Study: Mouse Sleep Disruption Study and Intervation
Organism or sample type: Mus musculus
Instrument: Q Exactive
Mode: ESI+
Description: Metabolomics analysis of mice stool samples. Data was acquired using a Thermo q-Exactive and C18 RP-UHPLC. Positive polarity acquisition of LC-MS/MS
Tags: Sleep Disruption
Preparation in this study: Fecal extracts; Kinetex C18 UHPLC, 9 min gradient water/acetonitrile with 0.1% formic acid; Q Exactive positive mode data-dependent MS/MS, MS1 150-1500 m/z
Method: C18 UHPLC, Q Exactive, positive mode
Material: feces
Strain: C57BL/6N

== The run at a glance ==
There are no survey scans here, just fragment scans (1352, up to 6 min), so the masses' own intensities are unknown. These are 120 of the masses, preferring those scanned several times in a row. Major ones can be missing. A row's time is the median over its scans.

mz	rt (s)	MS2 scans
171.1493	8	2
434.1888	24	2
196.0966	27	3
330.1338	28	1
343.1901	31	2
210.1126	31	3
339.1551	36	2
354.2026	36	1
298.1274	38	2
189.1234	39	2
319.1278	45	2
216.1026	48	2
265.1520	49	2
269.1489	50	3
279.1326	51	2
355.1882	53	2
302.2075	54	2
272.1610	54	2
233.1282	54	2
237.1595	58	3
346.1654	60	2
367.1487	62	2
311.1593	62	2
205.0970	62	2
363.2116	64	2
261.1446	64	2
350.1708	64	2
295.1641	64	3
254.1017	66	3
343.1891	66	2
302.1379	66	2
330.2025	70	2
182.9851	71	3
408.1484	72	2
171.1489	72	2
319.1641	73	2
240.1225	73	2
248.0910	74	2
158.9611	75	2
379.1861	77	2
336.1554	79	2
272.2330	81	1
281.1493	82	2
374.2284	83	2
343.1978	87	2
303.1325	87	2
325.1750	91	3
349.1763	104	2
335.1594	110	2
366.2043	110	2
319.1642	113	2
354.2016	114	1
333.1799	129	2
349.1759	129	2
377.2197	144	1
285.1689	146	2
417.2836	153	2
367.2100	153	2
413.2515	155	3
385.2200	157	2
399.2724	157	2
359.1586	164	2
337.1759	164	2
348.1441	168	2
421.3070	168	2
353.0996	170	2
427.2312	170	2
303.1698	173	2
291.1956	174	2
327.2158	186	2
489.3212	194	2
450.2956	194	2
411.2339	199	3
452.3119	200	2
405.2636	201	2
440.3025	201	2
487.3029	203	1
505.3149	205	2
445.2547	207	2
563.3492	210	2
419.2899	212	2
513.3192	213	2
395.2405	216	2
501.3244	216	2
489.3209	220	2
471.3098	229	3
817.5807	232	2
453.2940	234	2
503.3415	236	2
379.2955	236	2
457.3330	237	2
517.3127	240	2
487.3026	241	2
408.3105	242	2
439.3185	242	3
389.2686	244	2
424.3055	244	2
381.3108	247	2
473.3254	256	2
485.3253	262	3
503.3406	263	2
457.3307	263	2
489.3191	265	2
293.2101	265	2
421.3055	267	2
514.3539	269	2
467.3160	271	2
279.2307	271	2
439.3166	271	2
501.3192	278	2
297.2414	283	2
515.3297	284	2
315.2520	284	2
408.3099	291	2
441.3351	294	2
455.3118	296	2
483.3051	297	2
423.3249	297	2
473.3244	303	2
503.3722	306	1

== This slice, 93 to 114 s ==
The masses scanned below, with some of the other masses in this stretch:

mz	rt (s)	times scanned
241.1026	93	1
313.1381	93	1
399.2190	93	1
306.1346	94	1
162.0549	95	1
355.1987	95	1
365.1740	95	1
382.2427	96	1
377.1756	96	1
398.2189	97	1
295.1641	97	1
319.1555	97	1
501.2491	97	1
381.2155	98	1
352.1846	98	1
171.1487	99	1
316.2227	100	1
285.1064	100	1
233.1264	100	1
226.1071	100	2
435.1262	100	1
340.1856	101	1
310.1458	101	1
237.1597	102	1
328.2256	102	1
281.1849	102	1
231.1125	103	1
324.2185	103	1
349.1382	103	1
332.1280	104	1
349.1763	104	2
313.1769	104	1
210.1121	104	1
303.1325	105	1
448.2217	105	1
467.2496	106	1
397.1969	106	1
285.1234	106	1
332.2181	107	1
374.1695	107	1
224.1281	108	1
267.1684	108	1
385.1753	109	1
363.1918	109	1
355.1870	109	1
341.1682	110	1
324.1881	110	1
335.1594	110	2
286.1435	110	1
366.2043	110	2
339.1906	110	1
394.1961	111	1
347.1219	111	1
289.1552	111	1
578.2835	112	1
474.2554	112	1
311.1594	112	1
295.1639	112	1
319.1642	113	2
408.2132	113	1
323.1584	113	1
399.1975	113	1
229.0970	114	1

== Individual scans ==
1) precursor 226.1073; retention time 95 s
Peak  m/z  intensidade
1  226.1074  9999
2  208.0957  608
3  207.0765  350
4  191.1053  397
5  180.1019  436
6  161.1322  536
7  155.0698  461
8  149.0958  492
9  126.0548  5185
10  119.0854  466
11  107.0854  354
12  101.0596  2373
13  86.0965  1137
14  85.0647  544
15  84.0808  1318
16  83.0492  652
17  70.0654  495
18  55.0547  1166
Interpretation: Ion C11H16NO4+, likely [M+H]+ of C11H15NO4; structure open.
Peak assignments: 226.1074 C11H16NO4+ (precursor) | 208.0957 C11H14NO3+ | 180.1019 C10H14NO2+ | 155.0698 C8H11O3+ | 149.0958 C10H13O+ | 126.0548 C6H8NO2+ | 119.0854 C9H11+ | 107.0854 C8H11+ | 101.0596 C5H9O2+ | 86.0965 C5H12N+ | 85.0647 C5H9O+ | 84.0808 C5H10N+ | 83.0492 C5H7O+ | 70.0654 C4H8N+ | 55.0547 C4H7+

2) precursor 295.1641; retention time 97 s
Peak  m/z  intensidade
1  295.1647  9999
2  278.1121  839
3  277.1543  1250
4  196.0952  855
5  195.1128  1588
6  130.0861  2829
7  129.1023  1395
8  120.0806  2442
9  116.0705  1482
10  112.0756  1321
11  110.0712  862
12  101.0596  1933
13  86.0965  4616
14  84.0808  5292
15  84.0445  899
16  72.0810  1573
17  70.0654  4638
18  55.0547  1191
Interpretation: Ion C15H23N2O4+, likely [M+H]+ of C15H22N2O4; structure open.
Peak assignments: 295.1647 C15H23N2O4+ (precursor) | 277.1543 C15H21N2O3+ | 196.0952 C10H14NO3+ | 195.1128 C10H15N2O2+ | 129.1023 C6H13N2O+ | 116.0705 C5H10NO2+ | 112.0756 C6H10NO+ | 101.0596 C5H9O2+ | 86.0965 C5H12N+ | 84.0808 C5H10N+ | 84.0445 C4H6NO+ | 72.0810 C4H10N+ | 70.0654 C4H8N+ | 55.0547 C4H7+

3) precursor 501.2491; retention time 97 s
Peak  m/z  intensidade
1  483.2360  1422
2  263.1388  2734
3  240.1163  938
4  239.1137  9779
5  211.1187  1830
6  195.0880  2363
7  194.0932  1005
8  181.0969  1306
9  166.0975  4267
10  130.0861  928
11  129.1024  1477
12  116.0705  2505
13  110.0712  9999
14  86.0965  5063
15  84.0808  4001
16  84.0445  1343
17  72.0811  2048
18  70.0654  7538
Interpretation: Ion C24H33N6O6+, likely [M+H]+ of C24H32N6O6; structure open. Class: Polypeptides.
Peak assignments: 483.2360 C24H31N6O5+ | 263.1388 C14H19N2O3+ | 239.1137 C10H15N4O3+ | 195.0880 C8H11N4O2+ | 194.0932 C9H12N3O2+ | 181.0969 C9H13N2O2+ | 166.0975 C8H12N3O+ | 129.1024 C6H13N2O+ | 116.0705 C5H10NO2+ | 110.0712 C5H8N3+ | 86.0965 C5H12N+ | 84.0808 C5H10N+ | 84.0445 C4H6NO+ | 72.0811 C4H10N+ | 70.0654 C4H8N+
Structure candidates for C24H32N6O6 [M+H]+, most likely first: CC(O)C(NC(=O)C(N)Cc1cnc[nH]1)C(=O)N1CCCC1C(=O)NC(Cc1ccccc1)C(=O)O (in silico), p=21% | something else, p=79%

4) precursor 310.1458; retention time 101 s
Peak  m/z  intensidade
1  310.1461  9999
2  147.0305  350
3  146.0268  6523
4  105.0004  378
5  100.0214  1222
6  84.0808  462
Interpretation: Formula C16H23NO3S ([M+H]+), rings plus double bonds: 6. No structure assigned.
Peak assignments: 310.1461 C16H24NO3S+ (precursor) | 146.0268 C5H8NO2S+ | 105.0004 C3H5O2S+ | 100.0214 C4H6NS+ | 84.0808 C5H10N+

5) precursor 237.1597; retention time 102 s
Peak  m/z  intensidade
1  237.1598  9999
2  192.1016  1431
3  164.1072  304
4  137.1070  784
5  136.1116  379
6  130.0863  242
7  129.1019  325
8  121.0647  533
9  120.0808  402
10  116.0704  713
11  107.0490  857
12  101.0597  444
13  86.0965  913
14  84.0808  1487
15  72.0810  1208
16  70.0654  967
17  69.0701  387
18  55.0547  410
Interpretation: Best ion formula, uncertain: C13H21N2O2+.
Peak assignments: 237.1598 C13H21N2O2+ (precursor) | 192.1016 C11H14NO2+ | 164.1072 C10H14NO+ | 137.1070 C8H13N2+ | 136.1116 C9H14N+ | 129.1019 C6H13N2O+ | 121.0647 C8H9O+ | 116.0704 C5H10NO2+ | 107.0490 C7H7O+ | 101.0597 C5H9O2+ | 86.0965 C5H12N+ | 84.0808 C5H10N+ | 72.0810 C4H10N+ | 70.0654 C4H8N+ | 69.0701 C5H9+ | 55.0547 C4H7+

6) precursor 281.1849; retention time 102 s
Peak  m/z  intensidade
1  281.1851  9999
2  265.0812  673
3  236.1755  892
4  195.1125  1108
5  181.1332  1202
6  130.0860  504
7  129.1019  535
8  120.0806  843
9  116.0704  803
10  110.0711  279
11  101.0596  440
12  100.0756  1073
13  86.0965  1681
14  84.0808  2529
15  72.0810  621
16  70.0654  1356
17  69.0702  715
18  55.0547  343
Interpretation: Best ion formula, uncertain: C15H25N2O3+. This scan alone may not settle the call.
Peak assignments: 281.1851 C15H25N2O3+ (precursor) | 195.1125 C10H15N2O2+ | 181.1332 C10H17N2O+ | 129.1019 C6H13N2O+ | 116.0704 C5H10NO2+ | 101.0596 C5H9O2+ | 100.0756 C5H10NO+ | 86.0965 C5H12N+ | 84.0808 C5H10N+ | 72.0810 C4H10N+ | 70.0654 C4H8N+ | 69.0702 C5H9+ | 55.0547 C4H7+

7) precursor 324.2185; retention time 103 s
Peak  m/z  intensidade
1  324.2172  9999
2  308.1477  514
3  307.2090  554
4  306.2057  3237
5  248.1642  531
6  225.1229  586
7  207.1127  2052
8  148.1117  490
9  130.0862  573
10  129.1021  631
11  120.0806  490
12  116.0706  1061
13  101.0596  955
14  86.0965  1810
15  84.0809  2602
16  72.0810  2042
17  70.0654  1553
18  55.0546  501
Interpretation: Best ion formula, uncertain: C18H30NO4+. This scan alone may not settle the call.
Peak assignments: 324.2172 C18H30NO4+ (precursor) | 306.2057 C18H28NO3+ | 248.1642 C15H22NO2+ | 148.1117 C10H14N+ | 116.0706 C5H10NO2+ | 101.0596 C5H9O2+ | 86.0965 C5H12N+ | 84.0809 C5H10N+ | 72.0810 C4H10N+ | 70.0654 C4H8N+ | 55.0546 C4H7+

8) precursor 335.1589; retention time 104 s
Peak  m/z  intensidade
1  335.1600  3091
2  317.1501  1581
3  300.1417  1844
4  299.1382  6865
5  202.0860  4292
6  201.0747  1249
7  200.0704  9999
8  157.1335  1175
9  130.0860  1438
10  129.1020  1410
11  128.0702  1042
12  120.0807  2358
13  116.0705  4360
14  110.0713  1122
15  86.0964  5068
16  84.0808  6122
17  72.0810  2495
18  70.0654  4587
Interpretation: Best ion formula, uncertain: C17H23N2O5+.
Peak assignments: 335.1600 C17H23N2O5+ (precursor) | 317.1501 C17H21N2O4+ | 299.1382 C17H19N2O3+ | 202.0860 C12H12NO2+ | 200.0704 C12H10NO2+ | 157.1335 C8H17N2O+ | 129.1020 C6H13N2O+ | 128.0702 C6H10NO2+ | 116.0705 C5H10NO2+ | 86.0964 C5H12N+ | 84.0808 C5H10N+ | 72.0810 C4H10N+ | 70.0654 C4H8N+

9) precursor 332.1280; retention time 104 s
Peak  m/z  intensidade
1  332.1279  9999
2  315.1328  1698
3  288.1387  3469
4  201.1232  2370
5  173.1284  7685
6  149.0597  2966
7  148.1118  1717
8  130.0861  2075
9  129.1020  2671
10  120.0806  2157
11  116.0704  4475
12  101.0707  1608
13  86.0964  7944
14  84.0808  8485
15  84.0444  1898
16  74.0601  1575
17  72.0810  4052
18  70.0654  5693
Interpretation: Appears at about the same time as scan 4, and together they fit one molecule, C16H23NO3S, as [M+H]+ there and [M+Na]+ here. Going by this scan only: Mass differences fit CO2 to 288.1387. By mass alone: 148.1118 C10H14N+, 116.0704 C5H10NO2+, 101.0707 C4H9N2O+, 86.0964 C5H12N+, 84.0808 C5H10N+, 84.0444 C4H6NO+, 74.0601 C3H8NO+, 72.0810 C4H10N+, 70.0654 C4H8N+. Often a marker: 84.0808 (lysine or pipecolate immonium), 84.0444 (glutamate or glutamine fragment), 70.0654 (proline immonium); isomers are possible.

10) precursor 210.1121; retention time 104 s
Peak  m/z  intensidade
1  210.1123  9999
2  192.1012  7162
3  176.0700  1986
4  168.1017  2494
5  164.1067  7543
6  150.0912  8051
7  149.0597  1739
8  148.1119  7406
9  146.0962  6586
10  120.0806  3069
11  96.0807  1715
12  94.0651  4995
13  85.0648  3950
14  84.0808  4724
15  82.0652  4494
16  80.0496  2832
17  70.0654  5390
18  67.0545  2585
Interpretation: Composition C11H16NO3+; not identified further.
Peak assignments: 210.1123 C11H16NO3+ (precursor) | 192.1012 C11H14NO2+ | 176.0700 C10H10NO2+ | 168.1017 C9H14NO2+ | 164.1067 C10H14NO+ | 150.0912 C9H12NO+ | 149.0597 C9H9O2+ | 148.1119 C10H14N+ | 146.0962 C10H12N+ | 96.0807 C6H10N+ | 94.0651 C6H8N+ | 85.0648 C5H9O+ | 84.0808 C5H10N+ | 82.0652 C5H8N+ | 80.0496 C5H6N+ | 70.0654 C4H8N+ | 67.0545 C5H7+

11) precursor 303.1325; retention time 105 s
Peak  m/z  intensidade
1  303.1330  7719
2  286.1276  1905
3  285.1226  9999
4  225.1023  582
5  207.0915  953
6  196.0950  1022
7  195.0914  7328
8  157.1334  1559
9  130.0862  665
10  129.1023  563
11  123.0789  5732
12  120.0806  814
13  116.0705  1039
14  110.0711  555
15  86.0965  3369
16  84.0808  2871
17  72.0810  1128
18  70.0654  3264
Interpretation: [M+H]+ of C16H18N2O4; best candidate, uncertain: Aspergillspin B, OCC(O)C(O)CC(O)c1nccc2c1[nH]c1ccccc12. This scan alone may not settle the call.
Peak assignments: 303.1330 C16H19N2O4+ (precursor) | 285.1226 C16H17N2O3+ | 225.1023 C14H13N2O+ | 207.0915 C14H11N2+ | 195.0914 C13H11N2+ | 129.1023 C6H13N2O+ | 116.0705 C5H10NO2+ | 86.0965 C5H12N+ | 84.0808 C5H10N+ | 72.0810 C4H10N+ | 70.0654 C4H8N+
Structure candidates for C16H18N2O4 [M+H]+, most likely first: Aspergillspin B, OCC(O)C(O)CC(O)c1nccc2c1[nH]c1ccccc12, p=61% | something else, p=39%

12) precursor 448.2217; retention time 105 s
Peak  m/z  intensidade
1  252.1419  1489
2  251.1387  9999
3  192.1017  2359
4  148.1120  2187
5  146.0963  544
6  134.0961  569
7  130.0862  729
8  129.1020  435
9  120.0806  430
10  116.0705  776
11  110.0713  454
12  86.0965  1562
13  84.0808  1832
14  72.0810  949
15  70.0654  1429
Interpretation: By mass alone: 148.1120 C10H14N+, 146.0963 C10H12N+, 134.0961 C9H12N+, 116.0705 C5H10NO2+, 86.0965 C5H12N+, 84.0808 C5H10N+, 72.0810 C4H10N+, 70.0654 C4H8N+. Often a marker: 86.0965 (leucine or isoleucine immonium), 84.0808 (lysine or pipecolate immonium); isomers are possible. Candidate ion formulas, none certain: C26H30N3O4+, score 0.27.

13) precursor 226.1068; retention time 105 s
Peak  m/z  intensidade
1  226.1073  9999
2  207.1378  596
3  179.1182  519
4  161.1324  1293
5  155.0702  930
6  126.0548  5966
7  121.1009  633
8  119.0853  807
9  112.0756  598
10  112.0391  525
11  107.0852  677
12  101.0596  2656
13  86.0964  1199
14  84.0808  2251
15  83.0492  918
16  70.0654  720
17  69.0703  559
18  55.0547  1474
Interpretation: Ion C11H16NO4+, likely [M+H]+ of C11H15NO4; structure open.
Peak assignments: 226.1073 C11H16NO4+ (precursor) | 155.0702 C8H11O3+ | 126.0548 C6H8NO2+ | 121.1009 C9H13+ | 119.0853 C9H11+ | 112.0756 C6H10NO+ | 112.0391 C5H6NO2+ | 107.0852 C8H11+ | 101.0596 C5H9O2+ | 86.0964 C5H12N+ | 84.0808 C5H10N+ | 83.0492 C5H7O+ | 70.0654 C4H8N+ | 69.0703 C5H9+ | 55.0547 C4H7+
Structure candidates for C11H15NO4 [M+H]+, most likely first: 5-(3-hydroxy-2-methyl-4-oxo-1-pyridinyl)pentanoic acid, Cc1c(O)c(=O)ccn1CCCCC(=O)O, p=24% | something else, p=76%

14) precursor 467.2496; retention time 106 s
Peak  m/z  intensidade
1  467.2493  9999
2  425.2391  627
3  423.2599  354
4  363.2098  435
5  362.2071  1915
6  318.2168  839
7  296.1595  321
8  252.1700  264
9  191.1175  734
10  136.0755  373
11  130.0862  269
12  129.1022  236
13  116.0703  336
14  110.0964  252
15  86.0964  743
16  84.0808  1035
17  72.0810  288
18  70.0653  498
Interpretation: Best ion formula, uncertain: C22H35N4O7+.
Peak assignments: 467.2493 C22H35N4O7+ (precursor) | 425.2391 C20H33N4O6+ | 423.2599 C21H35N4O5+ | 362.2071 C19H28N3O4+ | 318.2168 C18H28N3O2+ | 296.1595 C14H22N3O4+ | 252.1700 C13H22N3O2+ | 191.1175 C11H15N2O+ | 136.0755 C8H10NO+ | 129.1022 C6H13N2O+ | 116.0703 C5H10NO2+ | 110.0964 C7H12N+ | 86.0964 C5H12N+ | 84.0808 C5H10N+ | 72.0810 C4H10N+ | 70.0653 C4H8N+

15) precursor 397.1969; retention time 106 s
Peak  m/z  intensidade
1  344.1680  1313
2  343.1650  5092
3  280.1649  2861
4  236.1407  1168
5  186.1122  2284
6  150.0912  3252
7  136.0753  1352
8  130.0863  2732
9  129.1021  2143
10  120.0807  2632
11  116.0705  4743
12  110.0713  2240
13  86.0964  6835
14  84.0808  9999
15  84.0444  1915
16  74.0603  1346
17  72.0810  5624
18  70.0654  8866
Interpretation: Ion C19H29N2O7+, likely [M+H]+ of C19H28N2O7; structure open. This scan alone may not settle the call.
Peak assignments: 343.1650 C19H23N2O4+ | 280.1649 C16H24O4+• | 236.1407 C14H20O3+• | 186.1122 C9H16NO3+ | 150.0912 C9H12NO+ | 136.0753 C8H10NO+ | 129.1021 C6H13N2O+ | 116.0705 C5H10NO2+ | 86.0964 C5H12N+ | 84.0808 C5H10N+ | 84.0444 C4H6NO+ | 74.0603 C3H8NO+ | 72.0810 C4H10N+ | 70.0654 C4H8N+

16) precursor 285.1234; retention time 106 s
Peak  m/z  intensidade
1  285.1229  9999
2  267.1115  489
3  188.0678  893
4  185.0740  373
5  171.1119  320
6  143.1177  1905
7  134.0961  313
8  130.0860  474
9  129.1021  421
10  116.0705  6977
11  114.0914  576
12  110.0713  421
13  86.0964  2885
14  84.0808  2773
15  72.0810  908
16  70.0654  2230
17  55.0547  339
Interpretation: Elutes with scan 11, and the two masses fit one molecule, C16H18N2O4, as [M+H]+ there and [M+H-H2O]+ here. Without that clue: Best ion formula, uncertain: C14H18N2NaO3+.
Peak assignments: 285.1229 C14H18N2NaO3+ (precursor) | 267.1115 C14H16N2NaO2+ | 188.0678 C9H11NNaO2+ | 171.1119 C8H15N2O2+ | 143.1177 C7H15N2O+ | 134.0961 C9H12N+ | 129.1021 C6H13N2O+ | 116.0705 C5H10NO2+ | 114.0914 C6H12NO+ | 86.0964 C5H12N+ | 84.0808 C5H10N+ | 72.0810 C4H10N+ | 70.0654 C4H8N+ | 55.0547 C4H7+

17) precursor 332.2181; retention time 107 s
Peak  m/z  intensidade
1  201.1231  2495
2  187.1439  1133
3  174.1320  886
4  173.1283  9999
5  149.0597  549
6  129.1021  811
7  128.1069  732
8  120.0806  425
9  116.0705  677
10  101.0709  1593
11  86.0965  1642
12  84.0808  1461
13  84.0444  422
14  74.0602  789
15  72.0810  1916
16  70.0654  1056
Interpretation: Ion C15H30N3O5+, likely [M+H]+ of C15H29N3O5; structure open.
Peak assignments: 201.1231 C9H17N2O3+ | 187.1439 C9H19N2O2+ | 173.1283 C8H17N2O2+ | 149.0597 C9H9O2+ | 129.1021 C6H13N2O+ | 128.1069 C7H14NO+ | 116.0705 C5H10NO2+ | 101.0709 C4H9N2O+ | 86.0965 C5H12N+ | 84.0808 C5H10N+ | 84.0444 C4H6NO+ | 74.0602 C3H8NO+ | 72.0810 C4H10N+ | 70.0654 C4H8N+
Structure candidates for C15H29N3O5 [M+H]+, most likely first: Thr-Val-Leu, CC(C)CC(NC(=O)C(NC(=O)C(N)C(C)O)C(C)C)C(=O)O, p=20% | Thr-Val-Ile, CCC(C)C(NC(=O)C(NC(=O)C(N)C(C)O)C(C)C)C(=O)O, p=14% | something else, p=66%

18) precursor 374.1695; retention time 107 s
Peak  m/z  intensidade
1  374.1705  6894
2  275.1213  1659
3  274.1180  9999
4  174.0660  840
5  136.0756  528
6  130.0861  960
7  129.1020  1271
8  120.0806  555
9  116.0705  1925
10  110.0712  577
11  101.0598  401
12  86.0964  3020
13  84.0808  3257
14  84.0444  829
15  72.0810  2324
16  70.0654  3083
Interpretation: Best ion formula, uncertain: C17H25N3NaO5+. Another ion of the same compound would help confirm this.
Peak assignments: 374.1705 C17H25N3NaO5+ (precursor) | 174.0660 C9H8N3O+ | 136.0756 C8H10NO+ | 129.1020 C6H13N2O+ | 116.0705 C5H10NO2+ | 110.0712 C5H8N3+ | 101.0598 C5H9O2+ | 86.0964 C5H12N+ | 84.0808 C5H10N+ | 84.0444 C4H6NO+ | 72.0810 C4H10N+ | 70.0654 C4H8N+

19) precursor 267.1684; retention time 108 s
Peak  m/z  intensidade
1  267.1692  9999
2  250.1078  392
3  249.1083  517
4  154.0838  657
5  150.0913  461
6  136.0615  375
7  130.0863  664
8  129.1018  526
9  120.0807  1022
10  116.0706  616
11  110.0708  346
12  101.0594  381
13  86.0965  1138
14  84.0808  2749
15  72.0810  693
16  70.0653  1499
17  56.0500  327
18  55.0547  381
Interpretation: Ion C12H24N2NaO3+, likely [M+Na]+ of C12H24N2O3; structure open. Class: Carboxylic acids and derivatives. This scan alone may not settle the call.
Peak assignments: 267.1692 C12H24N2NaO3+ (precursor) | 154.0838 C6H13NNaO2+ | 150.0913 C9H12NO+ | 129.1018 C6H13N2O+ | 116.0706 C5H10NO2+ | 101.0594 C5H9O2+ | 86.0965 C5H12N+ | 84.0808 C5H10N+ | 72.0810 C4H10N+ | 70.0653 C4H8N+ | 56.0500 C3H6N+ | 55.0547 C4H7+
Structure candidates for C12H24N2O3 [M+Na]+, most likely first: Isoleucylisoleucine, CCC(C)C(N)C(=O)NC(C(=O)O)C(C)CC, p=5% | H-Ile-Leu-OH, CCC(C)C(N)C(=O)NC(CC(C)C)C(=O)O, p=3% | Leucylleucine, CC(C)CC(N)C(=O)NC(CC(C)C)C(=O)O, p=3% | something else, p=89%

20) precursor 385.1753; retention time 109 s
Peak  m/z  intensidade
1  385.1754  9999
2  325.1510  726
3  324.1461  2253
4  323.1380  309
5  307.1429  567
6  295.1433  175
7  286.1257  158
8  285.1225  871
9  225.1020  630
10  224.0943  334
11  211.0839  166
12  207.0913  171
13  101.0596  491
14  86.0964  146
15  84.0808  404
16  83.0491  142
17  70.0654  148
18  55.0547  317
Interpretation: By mass alone: 86.0964 C5H12N+, 84.0808 C5H10N+, 70.0654 C4H8N+, 55.0547 C4H7+. Often a marker: 84.0808 (lysine or pipecolate immonium); isomers are possible.

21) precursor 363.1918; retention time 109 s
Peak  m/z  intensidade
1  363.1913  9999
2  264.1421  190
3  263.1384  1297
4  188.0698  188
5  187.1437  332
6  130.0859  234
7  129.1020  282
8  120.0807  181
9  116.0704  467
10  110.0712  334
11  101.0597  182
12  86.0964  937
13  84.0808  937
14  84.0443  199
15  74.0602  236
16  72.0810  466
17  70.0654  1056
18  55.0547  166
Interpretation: Candidate ion formulas, none certain: C19H27N2O5+, score 0.64. If right, neutral C19H26N2O5, [M+H]+. Under C19H27N2O5+: fragments: 263.1384 C14H19N2O3+, 188.0698 C11H10NO2+, 187.1437 C9H19N2O2+, 129.1020 C6H13N2O+, 116.0704 C5H10NO2+, 101.0597 C5H9O2+, 86.0964 C5H12N+, 84.0808 C5H10N+, 84.0443 C4H6NO+, 74.0602 C3H8NO+, 72.0810 C4H10N+, 70.0654 C4H8N+, 55.0547 C4H7+.

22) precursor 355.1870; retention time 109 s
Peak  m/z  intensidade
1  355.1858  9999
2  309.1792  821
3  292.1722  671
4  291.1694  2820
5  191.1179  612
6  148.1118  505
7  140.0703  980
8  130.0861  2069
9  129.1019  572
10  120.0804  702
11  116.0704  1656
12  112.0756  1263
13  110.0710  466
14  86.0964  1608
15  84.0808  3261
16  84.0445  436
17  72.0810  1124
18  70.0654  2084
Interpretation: Ion C17H27N2O6+, likely [M+H]+ of C17H26N2O6; structure open. Class: Carboxylic acids and derivatives.
Peak assignments: 355.1858 C17H27N2O6+ (precursor) | 309.1792 C16H25N2O4+ | 291.1694 C16H23N2O3+ | 191.1179 C11H15N2O+ | 148.1118 C10H14N+ | 140.0703 C7H10NO2+ | 129.1019 C6H13N2O+ | 116.0704 C5H10NO2+ | 112.0756 C6H10NO+ | 86.0964 C5H12N+ | 84.0808 C5H10N+ | 84.0445 C4H6NO+ | 72.0810 C4H10N+ | 70.0654 C4H8N+

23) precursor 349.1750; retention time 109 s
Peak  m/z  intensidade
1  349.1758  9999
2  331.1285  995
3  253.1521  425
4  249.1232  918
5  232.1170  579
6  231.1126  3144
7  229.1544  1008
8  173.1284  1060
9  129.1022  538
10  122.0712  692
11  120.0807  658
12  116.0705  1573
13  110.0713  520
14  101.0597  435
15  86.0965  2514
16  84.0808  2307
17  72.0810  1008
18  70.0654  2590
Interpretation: Composition C18H25N2O5+; not identified further.
Peak assignments: 349.1758 C18H25N2O5+ (precursor) | 249.1232 C13H17N2O3+ | 231.1126 C13H15N2O2+ | 229.1544 C11H21N2O3+ | 173.1284 C8H17N2O2+ | 129.1022 C6H13N2O+ | 116.0705 C5H10NO2+ | 101.0597 C5H9O2+ | 86.0965 C5H12N+ | 84.0808 C5H10N+ | 72.0810 C4H10N+ | 70.0654 C4H8N+

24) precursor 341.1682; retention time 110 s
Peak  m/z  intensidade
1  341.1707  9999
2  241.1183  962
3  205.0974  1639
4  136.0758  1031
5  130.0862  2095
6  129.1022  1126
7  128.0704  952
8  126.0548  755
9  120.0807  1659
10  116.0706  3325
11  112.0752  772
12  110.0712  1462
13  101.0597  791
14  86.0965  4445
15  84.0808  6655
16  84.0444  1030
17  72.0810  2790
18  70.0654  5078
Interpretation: Ion C16H25N2O6+, likely [M+H]+ of C16H24N2O6; structure open.
Peak assignments: 341.1707 C16H25N2O6+ (precursor) | 241.1183 C11H17N2O4+ | 205.0974 C11H13N2O2+ | 136.0758 C8H10NO+ | 129.1022 C6H13N2O+ | 128.0704 C6H10NO2+ | 126.0548 C6H8NO2+ | 116.0706 C5H10NO2+ | 112.0752 C6H10NO+ | 101.0597 C5H9O2+ | 86.0965 C5H12N+ | 84.0808 C5H10N+ | 84.0444 C4H6NO+ | 72.0810 C4H10N+ | 70.0654 C4H8N+
Structure candidates for C16H24N2O6 [M+H]+, most likely first: Miridesap, O=C(O)C1CCCN1C(=O)CCCCC(=O)N1CCCC1C(=O)O, p=11% | something else, p=89%

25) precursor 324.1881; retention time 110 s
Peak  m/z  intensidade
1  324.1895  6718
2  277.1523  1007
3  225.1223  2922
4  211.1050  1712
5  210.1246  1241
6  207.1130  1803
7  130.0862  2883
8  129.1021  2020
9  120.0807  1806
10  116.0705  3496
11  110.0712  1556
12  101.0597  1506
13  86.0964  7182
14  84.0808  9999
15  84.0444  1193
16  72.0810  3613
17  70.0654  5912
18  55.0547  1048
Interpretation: Ion C14H27N3NaO4+, likely [M+Na]+ of C14H27N3O4; structure open. This scan alone may not settle the call.
Peak assignments: 324.1895 C14H27N3NaO4+ (precursor) | 277.1523 C13H22N2NaO3+ | 211.1050 C8H16N2NaO3+ | 207.1130 C11H15N2O2+ | 129.1021 C6H13N2O+ | 116.0705 C5H10NO2+ | 110.0712 C5H8N3+ | 101.0597 C5H9O2+ | 86.0964 C5H12N+ | 84.0808 C5H10N+ | 84.0444 C4H6NO+ | 72.0810 C4H10N+ | 70.0654 C4H8N+ | 55.0547 C4H7+

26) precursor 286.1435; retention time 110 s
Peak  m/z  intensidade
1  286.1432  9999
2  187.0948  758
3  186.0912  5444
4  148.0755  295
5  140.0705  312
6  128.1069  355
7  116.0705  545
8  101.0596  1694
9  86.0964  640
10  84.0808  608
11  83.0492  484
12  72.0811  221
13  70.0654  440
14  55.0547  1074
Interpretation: Composition C17H20NO3+; not identified further.
Peak assignments: 286.1432 C17H20NO3+ (precursor) | 186.0912 C12H12NO+ | 148.0755 C9H10NO+ | 140.0705 C7H10NO2+ | 128.1069 C7H14NO+ | 116.0705 C5H10NO2+ | 101.0596 C5H9O2+ | 86.0964 C5H12N+ | 84.0808 C5H10N+ | 83.0492 C5H7O+ | 72.0811 C4H10N+ | 70.0654 C4H8N+ | 55.0547 C4H7+

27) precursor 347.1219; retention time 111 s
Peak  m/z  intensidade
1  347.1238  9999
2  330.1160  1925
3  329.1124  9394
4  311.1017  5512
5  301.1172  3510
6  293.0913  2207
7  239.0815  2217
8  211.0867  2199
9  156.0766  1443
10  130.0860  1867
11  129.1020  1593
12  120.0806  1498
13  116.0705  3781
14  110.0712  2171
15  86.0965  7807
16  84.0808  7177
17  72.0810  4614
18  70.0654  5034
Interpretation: Mass differences fit H2O to 329.1124, 2 H2O to 311.1017, CH2O2 to 301.1172, 3 H2O to 293.0913. By mass alone: 116.0705 C5H10NO2+, 86.0965 C5H12N+, 84.0808 C5H10N+, 72.0810 C4H10N+, 70.0654 C4H8N+. Often a marker: 86.0965 (leucine or isoleucine immonium), 84.0808 (lysine or pipecolate immonium), 70.0654 (proline immonium); isomers are possible. Candidate ion formulas, none certain: C15H20N2NaO6+, score 0.21.

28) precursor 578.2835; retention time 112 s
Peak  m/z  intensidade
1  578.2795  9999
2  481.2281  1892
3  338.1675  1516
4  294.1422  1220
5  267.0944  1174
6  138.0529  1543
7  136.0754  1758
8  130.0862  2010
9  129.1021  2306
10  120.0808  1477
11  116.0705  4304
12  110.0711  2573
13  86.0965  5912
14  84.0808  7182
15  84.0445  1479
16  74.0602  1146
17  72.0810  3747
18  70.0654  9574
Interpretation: Ion C25H41N5NaO9+, likely [M+Na]+ of C25H41N5O9; structure open.
Peak assignments: 578.2795 C25H41N5NaO9+ (precursor) | 138.0529 C5H9NNaO2+ | 136.0754 C8H10NO+ | 129.1021 C6H13N2O+ | 116.0705 C5H10NO2+ | 110.0711 C5H8N3+ | 86.0965 C5H12N+ | 84.0808 C5H10N+ | 84.0445 C4H6NO+ | 74.0602 C3H8NO+ | 72.0810 C4H10N+ | 70.0654 C4H8N+

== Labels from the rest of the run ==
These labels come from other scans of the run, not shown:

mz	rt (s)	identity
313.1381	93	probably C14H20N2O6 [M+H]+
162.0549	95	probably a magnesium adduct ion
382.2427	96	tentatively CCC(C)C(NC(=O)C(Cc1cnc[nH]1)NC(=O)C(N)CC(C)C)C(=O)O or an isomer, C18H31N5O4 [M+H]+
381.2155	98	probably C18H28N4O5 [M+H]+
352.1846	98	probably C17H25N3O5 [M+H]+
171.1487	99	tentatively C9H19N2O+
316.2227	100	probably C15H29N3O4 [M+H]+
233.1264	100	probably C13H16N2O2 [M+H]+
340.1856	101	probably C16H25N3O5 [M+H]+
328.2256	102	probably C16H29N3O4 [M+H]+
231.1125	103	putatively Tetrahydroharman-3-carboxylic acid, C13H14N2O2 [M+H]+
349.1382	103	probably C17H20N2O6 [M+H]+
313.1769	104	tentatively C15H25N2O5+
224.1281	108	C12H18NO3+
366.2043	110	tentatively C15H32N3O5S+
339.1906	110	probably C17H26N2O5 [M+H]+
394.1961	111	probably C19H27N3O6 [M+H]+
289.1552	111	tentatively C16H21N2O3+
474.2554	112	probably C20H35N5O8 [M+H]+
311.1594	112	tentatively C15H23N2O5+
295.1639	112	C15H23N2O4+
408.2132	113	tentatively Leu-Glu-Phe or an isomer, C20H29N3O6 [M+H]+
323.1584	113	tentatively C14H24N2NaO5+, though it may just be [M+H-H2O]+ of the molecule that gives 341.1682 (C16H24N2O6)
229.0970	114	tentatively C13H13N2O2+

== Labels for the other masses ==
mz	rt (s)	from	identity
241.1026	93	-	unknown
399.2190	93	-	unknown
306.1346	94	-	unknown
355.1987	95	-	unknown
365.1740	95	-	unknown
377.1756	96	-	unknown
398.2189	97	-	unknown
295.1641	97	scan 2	probably C15H22N2O4 [M+H]+
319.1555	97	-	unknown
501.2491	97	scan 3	probably C24H32N6O6 [M+H]+
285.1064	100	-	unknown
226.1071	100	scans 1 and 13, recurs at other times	probably C11H15NO4 [M+H]+ (perhaps background, or a peak's tail)
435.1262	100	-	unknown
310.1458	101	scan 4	probably C16H23NO3S [M+H]+
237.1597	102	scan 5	tentatively C13H21N2O2+
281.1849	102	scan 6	tentatively C15H25N2O3+
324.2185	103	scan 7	tentatively C18H30NO4+
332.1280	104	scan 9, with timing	probably [M+Na]+ of the molecule that gives 310.1458 (C16H23NO3S)
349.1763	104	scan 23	C18H25N2O5+
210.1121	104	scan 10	C11H16NO3+
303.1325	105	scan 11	tentatively Aspergillspin B, C16H18N2O4 [M+H]+
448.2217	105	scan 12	unknown
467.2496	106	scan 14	tentatively C22H35N4O7+
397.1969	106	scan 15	probably C19H28N2O7 [M+H]+
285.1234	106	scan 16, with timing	tentatively C14H18N2NaO3+, though it may just be [M+H-H2O]+ of the molecule that gives 303.1325 (tentatively Aspergillspin B)
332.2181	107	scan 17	probably C15H29N3O5 [M+H]+
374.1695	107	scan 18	tentatively C17H25N3NaO5+
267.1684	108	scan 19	probably C12H24N2O3 [M+Na]+
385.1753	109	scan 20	unknown
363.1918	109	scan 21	unknown
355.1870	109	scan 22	probably C17H26N2O6 [M+H]+
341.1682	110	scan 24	probably C16H24N2O6 [M+H]+
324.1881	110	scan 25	probably C14H27N3O4 [M+Na]+
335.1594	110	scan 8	tentatively C17H23N2O5+
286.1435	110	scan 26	C17H20NO3+
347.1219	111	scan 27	unknown
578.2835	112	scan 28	probably C25H41N5O9 [M+Na]+
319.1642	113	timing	probably [M+H-2H2O]+ of the molecule that gives 355.1870 (C17H26N2O6)
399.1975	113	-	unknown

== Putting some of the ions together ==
- At 101 s, 2 masses probably come from one molecule, C16H23NO3S: 310.1458 [M+H]+ and 332.1280 [M+Na]+.
- At 109 s, 2 masses probably come from one molecule, C17H26N2O6: 355.1870 [M+H]+ and 319.1642 [M+H-2H2O]+.